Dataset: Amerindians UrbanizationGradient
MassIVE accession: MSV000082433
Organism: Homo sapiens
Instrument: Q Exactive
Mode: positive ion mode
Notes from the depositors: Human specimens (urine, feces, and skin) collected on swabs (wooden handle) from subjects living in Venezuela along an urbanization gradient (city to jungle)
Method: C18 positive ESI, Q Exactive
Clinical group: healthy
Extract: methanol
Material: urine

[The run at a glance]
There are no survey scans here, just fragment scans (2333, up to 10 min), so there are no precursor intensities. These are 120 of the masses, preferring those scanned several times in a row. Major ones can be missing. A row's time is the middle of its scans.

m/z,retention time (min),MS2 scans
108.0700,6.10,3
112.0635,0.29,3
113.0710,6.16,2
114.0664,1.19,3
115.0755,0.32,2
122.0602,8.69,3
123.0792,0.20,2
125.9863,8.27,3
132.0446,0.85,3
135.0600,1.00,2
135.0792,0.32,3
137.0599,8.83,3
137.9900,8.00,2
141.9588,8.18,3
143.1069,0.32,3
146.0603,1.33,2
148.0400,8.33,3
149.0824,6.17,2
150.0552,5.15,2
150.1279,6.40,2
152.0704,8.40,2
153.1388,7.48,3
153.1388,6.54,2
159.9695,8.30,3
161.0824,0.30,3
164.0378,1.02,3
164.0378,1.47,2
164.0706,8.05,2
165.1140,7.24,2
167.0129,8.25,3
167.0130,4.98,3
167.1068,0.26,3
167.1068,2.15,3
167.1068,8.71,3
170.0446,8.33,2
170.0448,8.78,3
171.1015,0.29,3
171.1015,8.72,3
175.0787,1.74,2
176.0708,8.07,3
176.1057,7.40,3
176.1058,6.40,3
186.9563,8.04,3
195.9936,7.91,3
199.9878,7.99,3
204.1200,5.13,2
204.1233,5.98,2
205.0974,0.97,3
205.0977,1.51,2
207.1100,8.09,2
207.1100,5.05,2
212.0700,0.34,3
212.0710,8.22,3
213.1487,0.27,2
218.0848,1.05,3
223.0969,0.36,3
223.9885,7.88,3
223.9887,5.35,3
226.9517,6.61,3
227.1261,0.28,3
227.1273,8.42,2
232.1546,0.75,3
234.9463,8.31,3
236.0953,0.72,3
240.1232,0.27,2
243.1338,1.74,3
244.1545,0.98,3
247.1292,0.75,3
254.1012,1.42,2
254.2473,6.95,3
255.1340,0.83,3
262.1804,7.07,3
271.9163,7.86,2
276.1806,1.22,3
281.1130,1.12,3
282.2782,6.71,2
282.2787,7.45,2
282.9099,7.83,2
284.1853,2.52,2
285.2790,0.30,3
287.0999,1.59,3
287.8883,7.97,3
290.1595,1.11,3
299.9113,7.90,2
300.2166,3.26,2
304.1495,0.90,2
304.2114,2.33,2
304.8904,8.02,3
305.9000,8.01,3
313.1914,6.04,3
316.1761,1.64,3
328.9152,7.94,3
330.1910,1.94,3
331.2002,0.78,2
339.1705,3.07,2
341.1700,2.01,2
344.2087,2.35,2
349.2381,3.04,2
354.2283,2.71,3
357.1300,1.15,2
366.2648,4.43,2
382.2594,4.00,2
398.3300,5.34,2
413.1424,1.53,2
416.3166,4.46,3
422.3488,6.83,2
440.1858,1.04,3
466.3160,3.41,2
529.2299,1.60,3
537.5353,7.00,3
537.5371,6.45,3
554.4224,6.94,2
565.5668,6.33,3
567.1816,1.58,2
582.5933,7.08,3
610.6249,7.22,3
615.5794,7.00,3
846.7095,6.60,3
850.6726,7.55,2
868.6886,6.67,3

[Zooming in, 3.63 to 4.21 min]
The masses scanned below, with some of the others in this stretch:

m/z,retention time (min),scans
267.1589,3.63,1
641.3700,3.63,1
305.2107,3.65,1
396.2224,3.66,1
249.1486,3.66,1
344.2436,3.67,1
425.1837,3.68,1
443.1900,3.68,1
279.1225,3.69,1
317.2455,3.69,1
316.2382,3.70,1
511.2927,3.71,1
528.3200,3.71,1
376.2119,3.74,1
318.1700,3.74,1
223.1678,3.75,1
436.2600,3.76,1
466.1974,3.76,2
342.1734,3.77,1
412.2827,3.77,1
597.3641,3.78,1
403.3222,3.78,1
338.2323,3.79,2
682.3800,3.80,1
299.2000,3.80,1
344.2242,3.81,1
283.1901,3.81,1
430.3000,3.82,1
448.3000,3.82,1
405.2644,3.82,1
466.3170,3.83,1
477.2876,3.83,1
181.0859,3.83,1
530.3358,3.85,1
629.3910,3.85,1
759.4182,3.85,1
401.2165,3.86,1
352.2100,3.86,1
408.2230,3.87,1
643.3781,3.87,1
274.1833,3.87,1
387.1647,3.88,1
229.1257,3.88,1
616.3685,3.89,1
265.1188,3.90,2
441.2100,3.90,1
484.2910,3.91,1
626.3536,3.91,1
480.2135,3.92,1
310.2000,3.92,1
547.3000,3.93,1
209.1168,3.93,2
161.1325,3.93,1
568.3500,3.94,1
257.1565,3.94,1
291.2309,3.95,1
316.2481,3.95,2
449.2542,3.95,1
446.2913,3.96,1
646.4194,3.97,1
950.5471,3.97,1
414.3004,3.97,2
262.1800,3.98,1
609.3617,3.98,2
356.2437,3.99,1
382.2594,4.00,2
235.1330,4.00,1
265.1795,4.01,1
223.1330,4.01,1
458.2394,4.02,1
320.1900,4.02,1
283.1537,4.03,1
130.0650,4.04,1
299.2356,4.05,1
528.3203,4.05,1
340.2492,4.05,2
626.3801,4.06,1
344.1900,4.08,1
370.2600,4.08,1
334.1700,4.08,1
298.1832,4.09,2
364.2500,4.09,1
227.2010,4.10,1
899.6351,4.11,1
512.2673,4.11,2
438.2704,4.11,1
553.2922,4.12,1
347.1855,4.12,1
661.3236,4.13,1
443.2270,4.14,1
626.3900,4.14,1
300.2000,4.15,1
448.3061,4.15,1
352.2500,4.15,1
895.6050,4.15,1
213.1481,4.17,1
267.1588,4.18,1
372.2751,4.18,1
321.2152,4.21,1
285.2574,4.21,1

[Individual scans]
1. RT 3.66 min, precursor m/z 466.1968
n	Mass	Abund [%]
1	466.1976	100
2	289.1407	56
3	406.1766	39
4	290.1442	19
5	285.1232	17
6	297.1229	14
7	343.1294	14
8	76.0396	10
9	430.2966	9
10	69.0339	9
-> Best ion formula, uncertain: C25H28N3O6+. Estimated probability 0.59.
Chance of each structure for C25H27N3O6 [M+H]+: 0.10 Uroerythrin, C=CC1=C(C)C(=O)N=C1C=c1[nH]c(=Cc2[nH]c(O)c(C)c2CCC(=O)O)c(CCC(=O)O)c1C; 0.06 C=CC1=C(C)C(=Cc2[nH]c(C=C3NC(=O)C(C)=C3CCC(=O)O)c(CCC(=O)O)c2C)NC1=O; 0.05 C=CC1=C(C)C(=O)NC1=Cc1[nH]c(C=C2NC(=O)C(C)=C2CCC(=O)O)c(CCC(=O)O)c1C; 0.04 C=CC1=C(C)C(C=c2[nH]c(=Cc3[nH]c(O)c(C)c3CCC(=O)O)c(CCC(=O)O)c2C)=NC1=O; 0.75 not listed
Fragment ions: 466.1976: C25H28N3O6+ (precursor); 406.1766: C23H24N3O4+ loss of C2H4O2; 343.1294: C18H19N2O5+; 297.1229: C17H17N2O3+; 289.1407: C12H21N2O6+; 285.1232: C16H17N2O3+; 76.0396: C2H6NO2+; 69.0339: C4H5O+

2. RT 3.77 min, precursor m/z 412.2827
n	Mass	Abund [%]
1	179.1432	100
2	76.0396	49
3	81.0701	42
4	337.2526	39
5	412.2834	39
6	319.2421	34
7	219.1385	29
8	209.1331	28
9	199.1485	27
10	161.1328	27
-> Level 3: related to the [M+H-2H2O]+ ion of glycodeoxycholic acid, CC(CCC(=O)NCC(=O)O)C1CCC2C3CCC4CC(O)CCC4(C)C3CC(O)C12C, with -H2 (-2.0157 Da). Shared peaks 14, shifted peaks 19. That gives C26H38NO3+. Treat the relationship as a lead only.
Fragment ions: 412.2834: C26H38NO3+ (precursor); 337.2526: C24H33O+ loss of C2H5NO2; 319.2421: C24H31+ loss of C2H7NO3; 209.1331: C16H17+; 199.1485: C15H19+; 161.1328: C12H17+; 81.0701: C6H9+; 76.0396: C2H6NO2+

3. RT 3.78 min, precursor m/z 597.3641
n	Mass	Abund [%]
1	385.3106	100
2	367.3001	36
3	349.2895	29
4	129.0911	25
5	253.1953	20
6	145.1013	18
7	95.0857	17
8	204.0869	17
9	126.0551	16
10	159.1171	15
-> Composition C32H53O10+; not identified further. Estimated probability 1.00. Likely class: Steroids and steroid derivatives.
Fragment ions: 385.3106: C26H41O2+; 367.3001: C26H39O+; 253.1953: C19H25+; 159.1171: C12H15+; 145.1013: C11H13+; 129.0911: C7H13O2+; 95.0857: C7H11+

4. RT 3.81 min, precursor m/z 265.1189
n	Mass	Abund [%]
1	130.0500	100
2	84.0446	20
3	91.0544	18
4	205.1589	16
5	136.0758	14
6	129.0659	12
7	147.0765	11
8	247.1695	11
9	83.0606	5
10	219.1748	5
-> Formula C13H16N2O4, ion [M+H]+. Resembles Phenylacetylglutamine (NC(=O)CCC(NC(=O)Cc1ccccc1)C(=O)O) but not peak for peak; possibly an isomer. Compound class: Organic acids and derivatives > Carboxylic acids and derivatives.
Fragment ions: 147.0765: C5H11N2O3+; 136.0758: C8H10NO+; 130.0500: C5H8NO3+; 129.0659: C5H9N2O2+; 91.0544: C7H7+; 84.0446: C4H6NO+; 83.0606: C4H7N2+

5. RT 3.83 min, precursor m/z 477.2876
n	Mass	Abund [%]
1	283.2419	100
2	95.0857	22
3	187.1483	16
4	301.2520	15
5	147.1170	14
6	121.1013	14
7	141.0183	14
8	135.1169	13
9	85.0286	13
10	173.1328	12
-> Best ion formula, uncertain: C27H41O7+. Estimated probability 0.72.
Fragment ions: 301.2520: C21H33O+; 283.2419: C21H31+; 187.1483: C14H19+; 173.1328: C13H17+; 147.1170: C11H15+; 141.0183: C6H5O4+; 135.1169: C10H15+; 121.1013: C9H13+; 95.0857: C7H11+; 85.0286: C4H5O2+

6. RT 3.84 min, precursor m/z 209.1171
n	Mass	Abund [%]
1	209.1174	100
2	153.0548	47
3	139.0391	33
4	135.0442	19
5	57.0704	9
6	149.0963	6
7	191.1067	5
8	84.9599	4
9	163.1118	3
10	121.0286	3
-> Composition C12H17O3+; not identified further. Estimated probability 1.00.
Fragment ions: 209.1174: C12H17O3+ (precursor); 191.1067: C12H15O2+ loss of H2O; 163.1118: C11H15O+ loss of CH2O2; 153.0548: C8H9O3+ loss of C4H8; 149.0963: C10H13O+ loss of C2H4O2; 139.0391: C7H7O3+ loss of C5H10; 135.0442: C8H7O2+ loss of C4H10O; 121.0286: C7H5O2+ loss of C5H12O; 57.0704: C4H9+

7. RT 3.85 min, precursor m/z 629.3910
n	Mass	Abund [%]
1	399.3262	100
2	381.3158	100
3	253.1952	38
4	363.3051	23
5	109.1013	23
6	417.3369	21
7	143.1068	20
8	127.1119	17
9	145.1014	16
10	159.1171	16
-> Likely formula C33H56O11 ([M+H]+, ion C33H57O11+). Estimated probability 0.93. Likely class: Steroids and steroid derivatives.
Fragment ions: 417.3369: C27H45O3+; 399.3262: C27H43O2+; 253.1952: C19H25+; 159.1171: C12H15+; 145.1014: C11H13+; 143.1068: C8H15O2+; 127.1119: C8H15O+; 109.1013: C8H13+

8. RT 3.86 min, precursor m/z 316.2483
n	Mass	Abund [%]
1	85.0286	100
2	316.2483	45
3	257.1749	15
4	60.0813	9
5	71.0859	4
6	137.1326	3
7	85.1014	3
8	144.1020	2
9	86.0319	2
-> CAR 10:0, C17H33NO4, [M+H]+ (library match). The spectrum gives chain length, not branching or attachment site. Class: acylcarnitine.
Fragment ions: 316.2483: C17H34NO4+ (precursor); 257.1749: C14H25O4+ loss of C3H9N; 144.1020: C7H14NO2+; 85.1014: C6H13+; 85.0286: C4H5O2+; 71.0859: C5H11+; 60.0813: C3H10N+

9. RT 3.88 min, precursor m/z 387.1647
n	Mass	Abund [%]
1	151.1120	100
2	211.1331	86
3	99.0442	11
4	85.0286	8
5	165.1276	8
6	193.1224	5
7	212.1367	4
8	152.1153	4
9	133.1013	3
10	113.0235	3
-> Likely formula C18H26O9 ([M+H]+, ion C18H27O9+). Estimated probability 0.96.
Chance of each structure for C18H26O9 [M+H]+: 0.14 CCC=CCC1C(=O)CCC1CC(=O)OC1OC(C(=O)O)C(O)C(O)C1O (in silico); 0.86 not listed
Fragment ions: 211.1331: C12H19O3+; 193.1224: C12H17O2+; 165.1276: C11H17O+; 151.1120: C10H15O+; 99.0442: C5H7O2+; 85.0286: C4H5O2+

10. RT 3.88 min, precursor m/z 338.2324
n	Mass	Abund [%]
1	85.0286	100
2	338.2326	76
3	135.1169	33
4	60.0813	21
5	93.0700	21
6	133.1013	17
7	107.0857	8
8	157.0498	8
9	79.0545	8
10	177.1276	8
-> CAR 12:3, C19H31NO4, [M+H]+; acylcarnitine by its class-specific fragments.
Fragment ions: 338.2326: C19H32NO4+ (precursor); 177.1276: C12H17O+; 157.0498: C7H9O4+; 135.1169: C10H15+; 133.1013: C10H13+; 107.0857: C8H11+; 93.0700: C7H9+; 85.0286: C4H5O2+; 79.0545: C6H7+; 60.0813: C3H10N+

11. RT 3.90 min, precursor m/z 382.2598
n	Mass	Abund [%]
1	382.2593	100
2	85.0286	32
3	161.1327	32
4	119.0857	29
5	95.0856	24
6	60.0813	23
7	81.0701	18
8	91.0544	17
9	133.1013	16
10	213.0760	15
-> Level 3: CAR 14:3;O | C21H35NO5 | [M+H]+. Only the carbons, unsaturation and extra oxygens of the chain are known.
Fragment ions: 382.2593: C21H36NO5+ (precursor); 213.0760: C10H13O5+; 161.1327: C12H17+; 133.1013: C10H13+; 119.0857: C9H11+; 95.0856: C7H11+; 91.0544: C7H7+; 85.0286: C4H5O2+; 81.0701: C6H9+; 60.0813: C3H10N+

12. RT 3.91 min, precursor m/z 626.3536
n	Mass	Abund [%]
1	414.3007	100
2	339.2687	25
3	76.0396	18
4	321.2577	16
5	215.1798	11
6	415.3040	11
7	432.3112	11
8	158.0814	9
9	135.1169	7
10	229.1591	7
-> Likely formula C32H51NO11 ([M+H]+, ion C32H52NO11+). Estimated probability 0.97. Likely class: Steroids and steroid derivatives.
Chance of each structure for C32H51NO11 [M+H]+: 0.17 Glycochenodeoxycholic acid 3-glucuronide, CC(CCC(=O)NCC(=O)O)C1CCC2C3C(O)CC4CC(OC5OC(C(=O)O)C(O)C(O)C5O)CCC4(C)C3CCC12C; 0.12 CC(CCC(=O)NCC(=O)O)C1CCC2C3CCC4CC(OC5OC(C(=O)O)C(O)C(O)C5O)CCC4(C)C3CC(O)C12C (in silico); 0.71 not listed
Fragment ions: 432.3112: C26H42NO4+; 414.3007: C26H40NO3+; 339.2687: C24H35O+; 321.2577: C24H33+; 229.1591: C16H21O+; 215.1798: C16H23+; 158.0814: C7H12NO3+; 135.1169: C10H15+; 76.0396: C2H6NO2+

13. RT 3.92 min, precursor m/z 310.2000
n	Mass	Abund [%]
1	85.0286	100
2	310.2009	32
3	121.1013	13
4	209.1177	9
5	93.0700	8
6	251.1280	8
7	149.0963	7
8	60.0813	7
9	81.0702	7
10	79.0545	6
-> Fragments are those of a acylcarnitine. Mass fits CAR 10:3, C17H27NO4, as [M+H]+.
Fragment ions: 310.2009: C17H28NO4+ (precursor); 251.1280: C14H19O4+ loss of C3H9N; 209.1177: C12H17O3+; 149.0963: C10H13O+; 121.1013: C9H13+; 93.0700: C7H9+; 85.0286: C4H5O2+; 81.0702: C6H9+; 79.0545: C6H7+; 60.0813: C3H10N+

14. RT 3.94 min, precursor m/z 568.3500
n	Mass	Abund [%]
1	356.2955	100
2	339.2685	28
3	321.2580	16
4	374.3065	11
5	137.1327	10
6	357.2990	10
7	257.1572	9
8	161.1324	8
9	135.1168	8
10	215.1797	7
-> Likely formula C30H49NO9 ([M+H]+, ion C30H50NO9+). Estimated probability 0.92. Likely class: Steroids and steroid derivatives.
Chance of each structure for C30H49NO9 [M+H]+: 0.20 CC(CCC(N)=O)C1CCC2C3CCC4CC(OC5OC(C(=O)O)C(O)C(O)C5O)CCC4(C)C3CC(O)C12C (in silico); 0.80 not listed
Fragment ions: 374.3065: C24H40NO2+; 356.2955: C24H38NO+; 339.2685: C24H35O+; 215.1797: C16H23+; 161.1324: C12H17+; 137.1327: C10H17+; 135.1168: C10H15+

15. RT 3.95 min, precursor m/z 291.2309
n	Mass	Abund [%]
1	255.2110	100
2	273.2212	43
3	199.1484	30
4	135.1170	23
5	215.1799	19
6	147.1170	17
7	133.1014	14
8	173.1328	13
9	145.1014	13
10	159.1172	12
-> Composition C19H31O2+; not identified further. Estimated probability 1.00. Likely class: Steroids and steroid derivatives.
Fragment ions: 273.2212: C19H29O+ loss of H2O; 255.2110: C19H27+ loss of 2 H2O; 215.1799: C16H23+ loss of C3H8O2; 173.1328: C13H17+; 159.1172: C12H15+; 147.1170: C11H15+; 145.1014: C11H13+; 135.1170: C10H15+; 133.1014: C10H13+

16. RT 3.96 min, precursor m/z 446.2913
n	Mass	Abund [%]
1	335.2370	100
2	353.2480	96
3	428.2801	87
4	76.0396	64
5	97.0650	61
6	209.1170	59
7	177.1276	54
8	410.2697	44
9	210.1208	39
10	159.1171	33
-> Likely formula C26H39NO5 ([M+H]+, ion C26H40NO5+). Estimated probability 0.71. Likely class: Steroids and steroid derivatives.
Fragment ions: 428.2801: C26H38NO4+ loss of H2O; 410.2697: C26H36NO3+ loss of 2 H2O; 353.2480: C24H33O2+ loss of C2H7NO3; 335.2370: C24H31O+; 209.1170: C12H17O3+; 177.1276: C12H17O+; 159.1171: C12H15+; 97.0650: C6H9O+; 76.0396: C2H6NO2+

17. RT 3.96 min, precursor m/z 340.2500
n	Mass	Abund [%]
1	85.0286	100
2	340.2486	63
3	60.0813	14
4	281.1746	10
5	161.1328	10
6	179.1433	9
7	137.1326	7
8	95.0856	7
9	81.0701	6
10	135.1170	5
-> Fragments are those of a acylcarnitine. Mass fits CAR 12:2, C19H33NO4, as [M+H]+. Double-bond position and branching are not determined.
Fragment ions: 340.2486: C19H34NO4+ (precursor); 281.1746: C16H25O4+ loss of C3H9N; 179.1433: C12H19O+; 161.1328: C12H17+; 137.1326: C10H17+; 135.1170: C10H15+; 95.0856: C7H11+; 85.0286: C4H5O2+; 81.0701: C6H9+; 60.0813: C3H10N+

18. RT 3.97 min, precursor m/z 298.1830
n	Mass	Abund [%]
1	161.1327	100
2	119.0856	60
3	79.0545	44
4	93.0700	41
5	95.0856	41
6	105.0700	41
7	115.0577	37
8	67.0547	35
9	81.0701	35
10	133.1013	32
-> Best ion formula, uncertain: C16H28NO2S+. This ion alone may not settle the call. Estimated probability 0.56.
Fragment ions: 161.1327: C12H17+; 133.1013: C10H13+; 119.0856: C9H11+; 115.0577: C6H11S+; 105.0700: C8H9+; 95.0856: C7H11+; 93.0700: C7H9+; 81.0701: C6H9+; 79.0545: C6H7+; 67.0547: C5H7+

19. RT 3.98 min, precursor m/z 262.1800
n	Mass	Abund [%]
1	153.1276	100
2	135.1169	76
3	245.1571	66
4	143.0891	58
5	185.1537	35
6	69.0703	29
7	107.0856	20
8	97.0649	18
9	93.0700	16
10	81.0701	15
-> Composition C16H24NO2+; not identified further. Estimated probability 0.94.
Fragment ions: 185.1537: C11H21O2+ loss of C5H3N; 153.1276: C10H17O+; 135.1169: C10H15+; 107.0856: C8H11+; 97.0649: C6H9O+; 93.0700: C7H9+; 81.0701: C6H9+; 69.0703: C5H9+

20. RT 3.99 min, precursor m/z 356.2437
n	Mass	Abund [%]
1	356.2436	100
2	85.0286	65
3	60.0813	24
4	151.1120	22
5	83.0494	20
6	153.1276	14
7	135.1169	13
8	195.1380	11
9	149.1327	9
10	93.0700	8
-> [M+H]+ of CAR 12:2;O, C19H33NO5 (rule-based lipid annotation). The places of the oxygens and of any double bond are not determined.
Fragment ions: 356.2436: C19H34NO5+ (precursor); 195.1380: C12H19O2+; 153.1276: C10H17O+; 151.1120: C10H15O+; 149.1327: C11H17+; 135.1169: C10H15+; 93.0700: C7H9+; 85.0286: C4H5O2+; 83.0494: C5H7O+; 60.0813: C3H10N+

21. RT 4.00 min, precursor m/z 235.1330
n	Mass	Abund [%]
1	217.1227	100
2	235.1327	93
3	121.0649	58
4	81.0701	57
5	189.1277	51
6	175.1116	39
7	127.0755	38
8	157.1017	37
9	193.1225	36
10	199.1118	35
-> Composition C14H19O3+; not identified further. Estimated probability 1.00.
Fragment ions: 235.1327: C14H19O3+ (precursor); 217.1227: C14H17O2+ loss of H2O; 199.1118: C14H15O+ loss of 2 H2O; 193.1225: C12H17O2+ loss of C2H2O; 189.1277: C13H17O+ loss of CH2O2; 175.1116: C12H15O+ loss of C2H4O2; 157.1017: C12H13+ loss of C2H6O3; 127.0755: C7H11O2+; 121.0649: C8H9O+; 81.0701: C6H9+

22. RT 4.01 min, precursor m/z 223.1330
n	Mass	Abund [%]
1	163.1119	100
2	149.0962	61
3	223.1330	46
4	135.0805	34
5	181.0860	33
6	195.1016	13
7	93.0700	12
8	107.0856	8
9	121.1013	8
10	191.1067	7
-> Composition C13H19O3+; not identified further. Estimated probability 1.00.
Fragment ions: 223.1330: C13H19O3+ (precursor); 195.1016: C11H15O3+ loss of C2H4; 191.1067: C12H15O2+ loss of CH4O; 181.0860: C10H13O3+ loss of C3H6; 163.1119: C11H15O+ loss of C2H4O2; 149.0962: C10H13O+ loss of C3H6O2; 135.0805: C9H11O+ loss of C4H8O2; 121.1013: C9H13+; 107.0856: C8H11+; 93.0700: C7H9+

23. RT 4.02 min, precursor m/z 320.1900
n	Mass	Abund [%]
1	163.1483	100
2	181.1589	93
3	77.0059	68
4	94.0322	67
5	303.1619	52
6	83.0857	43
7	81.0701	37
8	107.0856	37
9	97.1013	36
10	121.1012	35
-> Likely formula C15H29NO4S ([M+H]+, ion C15H30NO4S+). Estimated probability 0.93. Likely class: Carboxylic acids and derivatives.
Chance of each structure for C15H29NO4S [M+H]+: 0.18 CCCCCCCCCC(CC(=O)O)SCC(N)C(=O)O (in silico); 0.82 not listed
Fragment ions: 303.1619: C15H27O4S+ loss of NH3; 181.1589: C12H21O+; 163.1483: C12H19+; 121.1012: C9H13+; 107.0856: C8H11+; 97.1013: C7H13+; 94.0322: C2H8NOS+; 83.0857: C6H11+; 81.0701: C6H9+; 77.0059: C2H5OS+

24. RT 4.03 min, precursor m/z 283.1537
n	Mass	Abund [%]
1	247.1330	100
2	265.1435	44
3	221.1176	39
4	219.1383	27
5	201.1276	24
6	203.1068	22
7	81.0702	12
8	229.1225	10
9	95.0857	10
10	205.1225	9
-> Likely formula C15H22O5 ([M+H]+, ion C15H23O5+). Estimated probability 0.90.
Chance of each structure for C15H22O5 [M+H]+: 0.33 3,4-dimethyl-5-carboxypropyl-2-furanpentanoic acid, Cc1c(CCCCC(=O)O)oc(CCCC(=O)O)c1C; 0.11 3,4-dimethyl-5-carboxyethyl-2-furanhexanoic acid, Cc1c(CCCCCC(=O)O)oc(CCC(=O)O)c1C; 0.08 6-[5-(4-carboxybutyl)furan-2-yl]hexanoic acid, O=C(O)CCCCCc1ccc(CCCCC(=O)O)o1; 0.04 artemisinin, CC1CCC2C(C)C(=O)OC3OC4(C)CCC1C32OO4; 0.44 not listed
Fragment ions: 265.1435: C15H21O4+ loss of H2O; 247.1330: C15H19O3+ loss of 2 H2O; 229.1225: C15H17O2+ loss of 3 H2O; 221.1176: C13H17O3+ loss of C2H6O2; 219.1383: C14H19O2+ loss of CH2O2 + H2O; 205.1225: C13H17O2+ loss of C2H6O3; 203.1068: C13H15O2+; 201.1276: C14H17O+; 95.0857: C7H11+; 81.0702: C6H9+

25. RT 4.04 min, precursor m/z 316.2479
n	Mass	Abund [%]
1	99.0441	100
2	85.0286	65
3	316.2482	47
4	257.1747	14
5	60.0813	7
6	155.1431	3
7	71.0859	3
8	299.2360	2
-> CAR 10:0, C17H33NO4, [M+H]+; acylcarnitine by its class-specific fragments. The spectrum gives chain length, not branching or attachment site.
Fragment ions: 316.2482: C17H34NO4+ (precursor); 257.1747: C14H25O4+ loss of C3H9N; 99.0441: C5H7O2+; 85.0286: C4H5O2+; 60.0813: C3H10N+

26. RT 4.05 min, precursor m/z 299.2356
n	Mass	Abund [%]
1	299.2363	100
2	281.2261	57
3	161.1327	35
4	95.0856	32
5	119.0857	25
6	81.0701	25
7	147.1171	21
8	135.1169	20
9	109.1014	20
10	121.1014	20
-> Composition C21H31O+; not identified further. Estimated probability 1.00.
Fragment ions: 299.2363: C21H31O+ (precursor); 281.2261: C21H29+ loss of H2O; 161.1327: C12H17+; 147.1171: C11H15+; 135.1169: C10H15+; 121.1014: C9H13+; 119.0857: C9H11+; 109.1014: C8H13+; 95.0856: C7H11+; 81.0701: C6H9+

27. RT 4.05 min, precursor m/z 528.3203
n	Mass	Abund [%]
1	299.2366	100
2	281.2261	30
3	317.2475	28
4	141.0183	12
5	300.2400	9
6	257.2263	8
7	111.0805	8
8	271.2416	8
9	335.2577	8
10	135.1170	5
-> Likely formula C27H42O9 ([M+NH4]+, ion C27H46NO9+). Estimated probability 0.94. Likely class: Steroids and steroid derivatives.
Fragment ions: 335.2577: C21H35O3+; 317.2475: C21H33O2+; 299.2366: C21H31O+; 281.2261: C21H29+; 271.2416: C20H31+; 257.2263: C19H29+; 141.0183: C6H5O4+; 135.1170: C10H15+; 111.0805: C7H11O+

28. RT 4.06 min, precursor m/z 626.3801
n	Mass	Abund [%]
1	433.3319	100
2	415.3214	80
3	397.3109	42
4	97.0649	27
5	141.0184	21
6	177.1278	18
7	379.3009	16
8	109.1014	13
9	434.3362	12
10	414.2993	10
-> Fragments with one fitting formula: 109.1014 C8H13+. No formula scored well. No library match.

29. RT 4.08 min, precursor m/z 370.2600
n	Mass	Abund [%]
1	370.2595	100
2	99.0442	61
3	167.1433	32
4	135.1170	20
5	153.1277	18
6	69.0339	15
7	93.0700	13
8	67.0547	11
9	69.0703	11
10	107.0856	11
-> Composition C20H36NO5+; not identified further. Estimated probability 1.00.
Fragment ions: 370.2595: C20H36NO5+ (precursor); 167.1433: C11H19O+; 153.1277: C10H17O+; 135.1170: C10H15+; 107.0856: C8H11+; 99.0442: C5H7O2+; 93.0700: C7H9+; 69.0703: C5H9+; 69.0339: C4H5O+; 67.0547: C5H7+

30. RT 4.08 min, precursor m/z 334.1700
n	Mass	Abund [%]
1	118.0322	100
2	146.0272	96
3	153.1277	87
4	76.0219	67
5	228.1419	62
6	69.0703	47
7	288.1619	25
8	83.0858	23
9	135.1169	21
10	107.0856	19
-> Likely formula C15H27NO5S ([M+H]+, ion C15H28NO5S+). Estimated probability 0.99. Likely class: Carboxylic acids and derivatives.
Chance of each structure for C15H27NO5S [M+H]+: 0.11 CCCCCCCC(CC(=O)O)SCC(NC(C)=O)C(=O)O (in silico); 0.04 CCCCCCCC(O)CC(=O)SCC(NC(C)=O)C(=O)O (in silico); 0.85 not listed
Fragment ions: 288.1619: C14H26NO3S+ loss of CH2O2; 228.1419: C12H22NOS+; 153.1277: C10H17O+; 146.0272: C5H8NO2S+; 135.1169: C10H15+; 118.0322: C4H8NOS+; 107.0856: C8H11+; 83.0858: C6H11+; 76.0219: C2H6NS+; 69.0703: C5H9+

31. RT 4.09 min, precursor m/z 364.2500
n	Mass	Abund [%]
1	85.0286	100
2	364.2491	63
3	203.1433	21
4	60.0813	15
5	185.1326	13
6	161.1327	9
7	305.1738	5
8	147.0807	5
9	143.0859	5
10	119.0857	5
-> [M+H]+ of CAR 14:4, C21H33NO4 (rule-based lipid annotation). Double-bond position and branching are not determined.
Fragment ions: 364.2491: C21H34NO4+ (precursor); 305.1738: C18H25O4+ loss of C3H9N; 203.1433: C14H19O+; 185.1326: C14H17+; 161.1327: C12H17+; 147.0807: C10H11O+; 143.0859: C11H11+; 119.0857: C9H11+; 85.0286: C4H5O2+; 60.0813: C3H10N+

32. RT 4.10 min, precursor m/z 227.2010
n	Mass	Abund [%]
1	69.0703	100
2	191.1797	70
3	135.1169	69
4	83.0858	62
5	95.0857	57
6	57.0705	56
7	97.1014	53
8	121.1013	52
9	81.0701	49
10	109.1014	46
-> Composition C14H27O2+; not identified further. Estimated probability 1.00.
Fragment ions: 191.1797: C14H23+ loss of 2 H2O; 121.1013: C9H13+; 109.1014: C8H13+; 97.1014: C7H13+; 95.0857: C7H11+; 83.0858: C6H11+; 81.0701: C6H9+; 69.0703: C5H9+; 57.0705: C4H9+

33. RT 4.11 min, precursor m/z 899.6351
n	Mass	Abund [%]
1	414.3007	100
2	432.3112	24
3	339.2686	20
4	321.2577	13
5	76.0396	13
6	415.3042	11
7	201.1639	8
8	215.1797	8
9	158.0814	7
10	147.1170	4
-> Composition C52H87N2O10+; not identified further. Estimated probability 1.00. Likely class: Steroids and steroid derivatives.
Fragment ions: 432.3112: C26H42NO4+; 414.3007: C26H40NO3+; 339.2686: C24H35O+; 321.2577: C24H33+; 215.1797: C16H23+; 201.1639: C15H21+; 158.0814: C7H12NO3+; 76.0396: C2H6NO2+

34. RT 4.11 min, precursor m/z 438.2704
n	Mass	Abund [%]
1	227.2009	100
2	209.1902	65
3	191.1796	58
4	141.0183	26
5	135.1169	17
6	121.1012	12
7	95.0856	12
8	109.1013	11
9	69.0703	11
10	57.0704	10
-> Likely formula C20H36O9 ([M+NH4]+, ion C20H40NO9+). Estimated probability 0.99. Likely class: Fatty Acyls.
Fragment ions: 227.2009: C14H27O2+; 209.1902: C14H25O+; 191.1796: C14H23+; 141.0183: C6H5O4+; 135.1169: C10H15+; 121.1012: C9H13+; 109.1013: C8H13+; 95.0856: C7H11+; 69.0703: C5H9+; 57.0704: C4H9+

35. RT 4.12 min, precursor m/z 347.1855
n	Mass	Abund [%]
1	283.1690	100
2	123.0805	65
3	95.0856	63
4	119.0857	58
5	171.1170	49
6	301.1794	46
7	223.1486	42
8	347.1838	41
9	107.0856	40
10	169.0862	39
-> Composition C20H27O5+; not identified further. Estimated probability 1.00.
Fragment ions: 347.1838: C20H27O5+ (precursor); 301.1794: C19H25O3+ loss of CH2O2; 283.1690: C19H23O2+ loss of CH2O2 + H2O; 223.1486: C17H19+; 171.1170: C13H15+; 169.0862: C9H13O3+; 123.0805: C8H11O+; 119.0857: C9H11+; 107.0856: C8H11+; 95.0856: C7H11+

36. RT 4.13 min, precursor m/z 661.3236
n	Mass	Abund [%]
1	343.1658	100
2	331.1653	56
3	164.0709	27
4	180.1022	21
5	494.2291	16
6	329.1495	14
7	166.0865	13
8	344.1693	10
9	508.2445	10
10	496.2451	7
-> Composition C36H45N4O8+; not identified further. Estimated probability 0.99. Likely class: Tetrapyrroles and derivatives.
Fragment ions: 508.2445: C28H34N3O6+; 496.2451: C27H34N3O6+; 494.2291: C27H32N3O6+; 343.1658: C19H23N2O4+; 331.1653: C18H23N2O4+; 329.1495: C18H21N2O4+; 180.1022: C10H14NO2+; 166.0865: C9H12NO2+; 164.0709: C9H10NO2+

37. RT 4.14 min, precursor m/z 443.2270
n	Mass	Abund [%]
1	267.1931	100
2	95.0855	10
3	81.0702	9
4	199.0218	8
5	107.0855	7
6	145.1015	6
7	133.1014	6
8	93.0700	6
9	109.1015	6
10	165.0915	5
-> Appears at about the same time as scan 34, and the two masses fit one molecule, C20H36O9, as [M+NH4]+ there and [M+Na]+ here. The ion is then C20H36NaO9+.
Fragment ions: 267.1931: C14H28NaO3+; 199.0218: C6H8NaO6+; 165.0915: C10H13O2+; 145.1015: C11H13+; 133.1014: C10H13+; 109.1015: C8H13+; 107.0855: C8H11+; 95.0855: C7H11+; 93.0700: C7H9+; 81.0702: C6H9+

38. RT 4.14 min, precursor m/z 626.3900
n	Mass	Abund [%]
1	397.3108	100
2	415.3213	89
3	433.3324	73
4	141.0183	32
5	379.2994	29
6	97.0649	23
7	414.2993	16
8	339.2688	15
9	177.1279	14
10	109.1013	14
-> Likely formula C33H52O10 ([M+NH4]+, ion C33H56NO10+). Estimated probability 0.91. Likely class: Steroids and steroid derivatives.
Fragment ions: 433.3324: C27H45O4+; 415.3213: C27H43O3+; 414.2993: C26H40NO3+; 397.3108: C27H41O2+; 339.2688: C24H35O+; 177.1279: C12H17O+; 141.0183: C6H5O4+; 109.1013: C8H13+; 97.0649: C6H9O+

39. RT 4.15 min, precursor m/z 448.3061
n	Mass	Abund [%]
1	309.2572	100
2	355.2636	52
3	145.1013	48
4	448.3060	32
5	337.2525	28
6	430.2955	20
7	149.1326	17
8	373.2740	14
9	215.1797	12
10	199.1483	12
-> Composition C26H42NO5+; not identified further. Estimated probability 1.00. Likely class: Steroids and steroid derivatives.
Fragment ions: 448.3060: C26H42NO5+ (precursor); 430.2955: C26H40NO4+ loss of H2O; 373.2740: C24H37O3+ loss of C2H5NO2; 355.2636: C24H35O2+ loss of C2H7NO3; 337.2525: C24H33O+; 309.2572: C23H33+; 215.1797: C16H23+; 199.1483: C15H19+; 149.1326: C11H17+; 145.1013: C11H13+

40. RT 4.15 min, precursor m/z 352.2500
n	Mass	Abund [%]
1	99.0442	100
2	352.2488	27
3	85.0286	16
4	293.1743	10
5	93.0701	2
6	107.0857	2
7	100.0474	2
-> Composition C20H34NO4+; not identified further. Estimated probability 1.00. Likely class: Fatty Acyls.
Fragment ions: 352.2488: C20H34NO4+ (precursor); 293.1743: C17H25O4+ loss of C3H9N; 99.0442: C5H7O2+; 85.0286: C4H5O2+

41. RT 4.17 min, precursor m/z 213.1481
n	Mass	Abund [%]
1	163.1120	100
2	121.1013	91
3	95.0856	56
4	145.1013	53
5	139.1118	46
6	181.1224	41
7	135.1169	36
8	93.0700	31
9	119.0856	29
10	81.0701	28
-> Likely formula C12H20O3 ([M+H]+, ion C12H21O3+). Estimated probability 0.87.
Fragment ions: 181.1224: C11H17O2+ loss of CH4O; 163.1120: C11H15O+; 145.1013: C11H13+; 139.1118: C9H15O+ loss of C3H6O2; 135.1169: C10H15+ loss of C2H6O3; 121.1013: C9H13+ loss of C3H8O3; 119.0856: C9H11+; 95.0856: C7H11+; 93.0700: C7H9+; 81.0701: C6H9+

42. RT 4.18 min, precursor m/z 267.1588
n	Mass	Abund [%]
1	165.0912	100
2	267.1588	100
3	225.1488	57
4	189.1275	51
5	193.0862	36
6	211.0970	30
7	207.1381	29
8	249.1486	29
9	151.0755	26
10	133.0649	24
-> Composition C15H23O4+; not identified further. Estimated probability 1.00.
Fragment ions: 267.1588: C15H23O4+ (precursor); 249.1486: C15H21O3+ loss of H2O; 225.1488: C13H21O3+ loss of C2H2O; 211.0970: C11H15O4+ loss of C4H8; 207.1381: C13H19O2+ loss of C2H4O2; 193.0862: C11H13O3+ loss of C4H10O; 189.1275: C13H17O+ loss of C2H6O3; 165.0912: C10H13O2+; 151.0755: C9H11O2+; 133.0649: C9H9O+

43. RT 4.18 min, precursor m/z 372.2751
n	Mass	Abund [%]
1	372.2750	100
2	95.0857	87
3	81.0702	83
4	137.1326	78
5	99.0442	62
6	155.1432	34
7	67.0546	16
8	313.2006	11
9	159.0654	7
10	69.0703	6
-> Composition C20H38NO5+; not identified further. Estimated probability 0.99.
Fragment ions: 372.2750: C20H38NO5+ (precursor); 313.2006: C17H29O5+ loss of C3H9N; 159.0654: C7H11O4+; 155.1432: C10H19O+; 137.1326: C10H17+; 99.0442: C5H7O2+; 95.0857: C7H11+; 81.0702: C6H9+; 69.0703: C5H9+; 67.0546: C5H7+

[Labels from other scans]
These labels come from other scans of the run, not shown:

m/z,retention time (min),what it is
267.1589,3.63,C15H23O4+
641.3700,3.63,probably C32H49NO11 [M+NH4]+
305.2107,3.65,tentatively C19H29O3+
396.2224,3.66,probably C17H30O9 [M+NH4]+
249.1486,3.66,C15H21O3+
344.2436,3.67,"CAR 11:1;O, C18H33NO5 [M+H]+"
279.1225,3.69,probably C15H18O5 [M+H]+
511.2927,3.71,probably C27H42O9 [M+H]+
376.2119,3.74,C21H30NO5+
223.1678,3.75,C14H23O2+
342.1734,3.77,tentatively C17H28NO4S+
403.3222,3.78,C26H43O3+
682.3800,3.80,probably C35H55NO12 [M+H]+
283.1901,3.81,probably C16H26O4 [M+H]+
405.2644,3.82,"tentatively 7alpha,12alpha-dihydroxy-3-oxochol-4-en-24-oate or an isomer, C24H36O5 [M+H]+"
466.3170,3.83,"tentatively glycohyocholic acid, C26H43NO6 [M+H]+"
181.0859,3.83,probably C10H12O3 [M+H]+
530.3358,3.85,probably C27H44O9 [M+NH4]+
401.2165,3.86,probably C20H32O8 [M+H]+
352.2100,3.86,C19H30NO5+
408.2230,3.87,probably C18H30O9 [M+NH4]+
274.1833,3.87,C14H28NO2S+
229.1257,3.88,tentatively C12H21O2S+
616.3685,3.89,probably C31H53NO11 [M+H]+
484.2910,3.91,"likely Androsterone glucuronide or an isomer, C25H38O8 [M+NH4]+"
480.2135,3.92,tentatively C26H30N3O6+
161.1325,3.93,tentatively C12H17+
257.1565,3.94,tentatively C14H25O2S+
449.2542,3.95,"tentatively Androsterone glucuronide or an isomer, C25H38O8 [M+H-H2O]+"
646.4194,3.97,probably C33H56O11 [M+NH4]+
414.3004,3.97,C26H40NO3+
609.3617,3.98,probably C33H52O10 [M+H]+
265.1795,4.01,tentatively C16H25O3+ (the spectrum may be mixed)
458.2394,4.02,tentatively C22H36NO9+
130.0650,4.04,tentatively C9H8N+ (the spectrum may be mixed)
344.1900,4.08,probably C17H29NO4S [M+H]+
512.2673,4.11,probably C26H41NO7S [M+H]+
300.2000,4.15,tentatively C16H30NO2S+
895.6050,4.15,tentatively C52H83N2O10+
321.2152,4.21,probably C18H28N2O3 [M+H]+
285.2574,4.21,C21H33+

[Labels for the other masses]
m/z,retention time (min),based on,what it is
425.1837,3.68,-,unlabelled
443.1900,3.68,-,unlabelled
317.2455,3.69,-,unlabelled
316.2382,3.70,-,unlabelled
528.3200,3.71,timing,probably [M+NH4]+ of the molecule that gives 511.2927 (C27H42O9)
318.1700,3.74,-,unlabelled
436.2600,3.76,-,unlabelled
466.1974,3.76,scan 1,tentatively C25H28N3O6+
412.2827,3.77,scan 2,C26H38NO3+
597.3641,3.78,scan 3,C32H53O10+
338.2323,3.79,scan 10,"CAR 12:3, C19H31NO4 [M+H]+"
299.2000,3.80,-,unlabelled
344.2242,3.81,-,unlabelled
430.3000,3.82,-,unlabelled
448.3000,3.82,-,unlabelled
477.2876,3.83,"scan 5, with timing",probably [M+H-2H2O]+ of the molecule that gives 530.3358 (C27H44O9)
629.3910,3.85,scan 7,probably C33H56O11 [M+H]+
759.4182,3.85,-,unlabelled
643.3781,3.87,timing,probably [M+NH4]+ of the molecule that gives 626.3536 (C32H51NO11)
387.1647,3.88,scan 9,probably C18H26O9 [M+H]+
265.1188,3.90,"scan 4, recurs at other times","tentatively Phenylacetylglutamine or an isomer, C13H16N2O4 [M+H]+ (perhaps background, or a peak's tail)"
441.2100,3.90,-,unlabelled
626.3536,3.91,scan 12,probably C32H51NO11 [M+H]+
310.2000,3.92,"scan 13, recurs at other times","CAR 10:3, C17H27NO4 [M+H]+ (perhaps background, or a peak's tail)"
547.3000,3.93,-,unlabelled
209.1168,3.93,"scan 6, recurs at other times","C12H17O3+ (perhaps background, or a peak's tail)"
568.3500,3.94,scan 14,probably C30H49NO9 [M+H]+
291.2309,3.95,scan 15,C19H31O2+
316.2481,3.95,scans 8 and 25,"putatively CAR 10:0, C17H33NO4 [M+H]+"
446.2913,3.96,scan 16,probably C26H39NO5 [M+H]+
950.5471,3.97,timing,probably [2M+NH4]+ of the molecule that gives 484.2910 (likely Androsterone glucuronide or an isomer)
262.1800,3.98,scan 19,C16H24NO2+
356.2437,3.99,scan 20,"CAR 12:2;O, C19H33NO5 [M+H]+"
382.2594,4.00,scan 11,"CAR 14:3;O, C21H35NO5 [M+H]+"
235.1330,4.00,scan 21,C14H19O3+
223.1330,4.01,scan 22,C13H19O3+
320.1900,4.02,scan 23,probably C15H29NO4S [M+H]+
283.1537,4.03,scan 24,probably C15H22O5 [M+H]+
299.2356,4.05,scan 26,C21H31O+
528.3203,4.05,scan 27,probably C27H42O9 [M+NH4]+
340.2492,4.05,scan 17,"CAR 12:2, C19H33NO4 [M+H]+"
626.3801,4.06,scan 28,unlabelled
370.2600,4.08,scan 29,C20H36NO5+
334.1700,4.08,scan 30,probably C15H27NO5S [M+H]+
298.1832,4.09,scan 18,tentatively C16H28NO2S+
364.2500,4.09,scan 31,"CAR 14:4, C21H33NO4 [M+H]+"
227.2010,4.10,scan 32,C14H27O2+
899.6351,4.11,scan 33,C52H87N2O10+
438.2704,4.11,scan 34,probably C20H36O9 [M+NH4]+
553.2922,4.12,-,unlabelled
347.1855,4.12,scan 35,C20H27O5+
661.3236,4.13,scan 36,C36H45N4O8+
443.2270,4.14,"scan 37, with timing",probably [M+Na]+ of the molecule that gives 438.2704 (C20H36O9)
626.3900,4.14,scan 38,probably C33H52O10 [M+NH4]+
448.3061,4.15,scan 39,C26H42NO5+
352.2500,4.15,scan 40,C20H34NO4+
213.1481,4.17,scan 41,probably C12H20O3 [M+H]+
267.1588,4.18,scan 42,C15H23O4+
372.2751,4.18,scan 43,C20H38NO5+

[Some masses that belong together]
- At 3.71 min, 2 masses probably come from one molecule, C27H42O9: 511.2927 [M+H]+ and 528.3200 [M+NH4]+.
- At 3.85 min, 2 masses probably come from one molecule, C27H44O9: 530.3358 [M+NH4]+ and 477.2876 [M+H-2H2O]+.
- At 3.91 min, 2 masses probably come from one molecule, likely Androsterone glucuronide or an isomer (C25H38O8): 484.2910 [M+NH4]+ and 950.5471 [2M+NH4]+.
- At 3.91 min, 2 masses probably come from one molecule, C32H51NO11: 626.3536 [M+H]+ and 643.3781 [M+NH4]+.
- At 4.11 min, 2 masses probably come from one molecule, C20H36O9: 438.2704 [M+NH4]+ and 443.2270 [M+Na]+.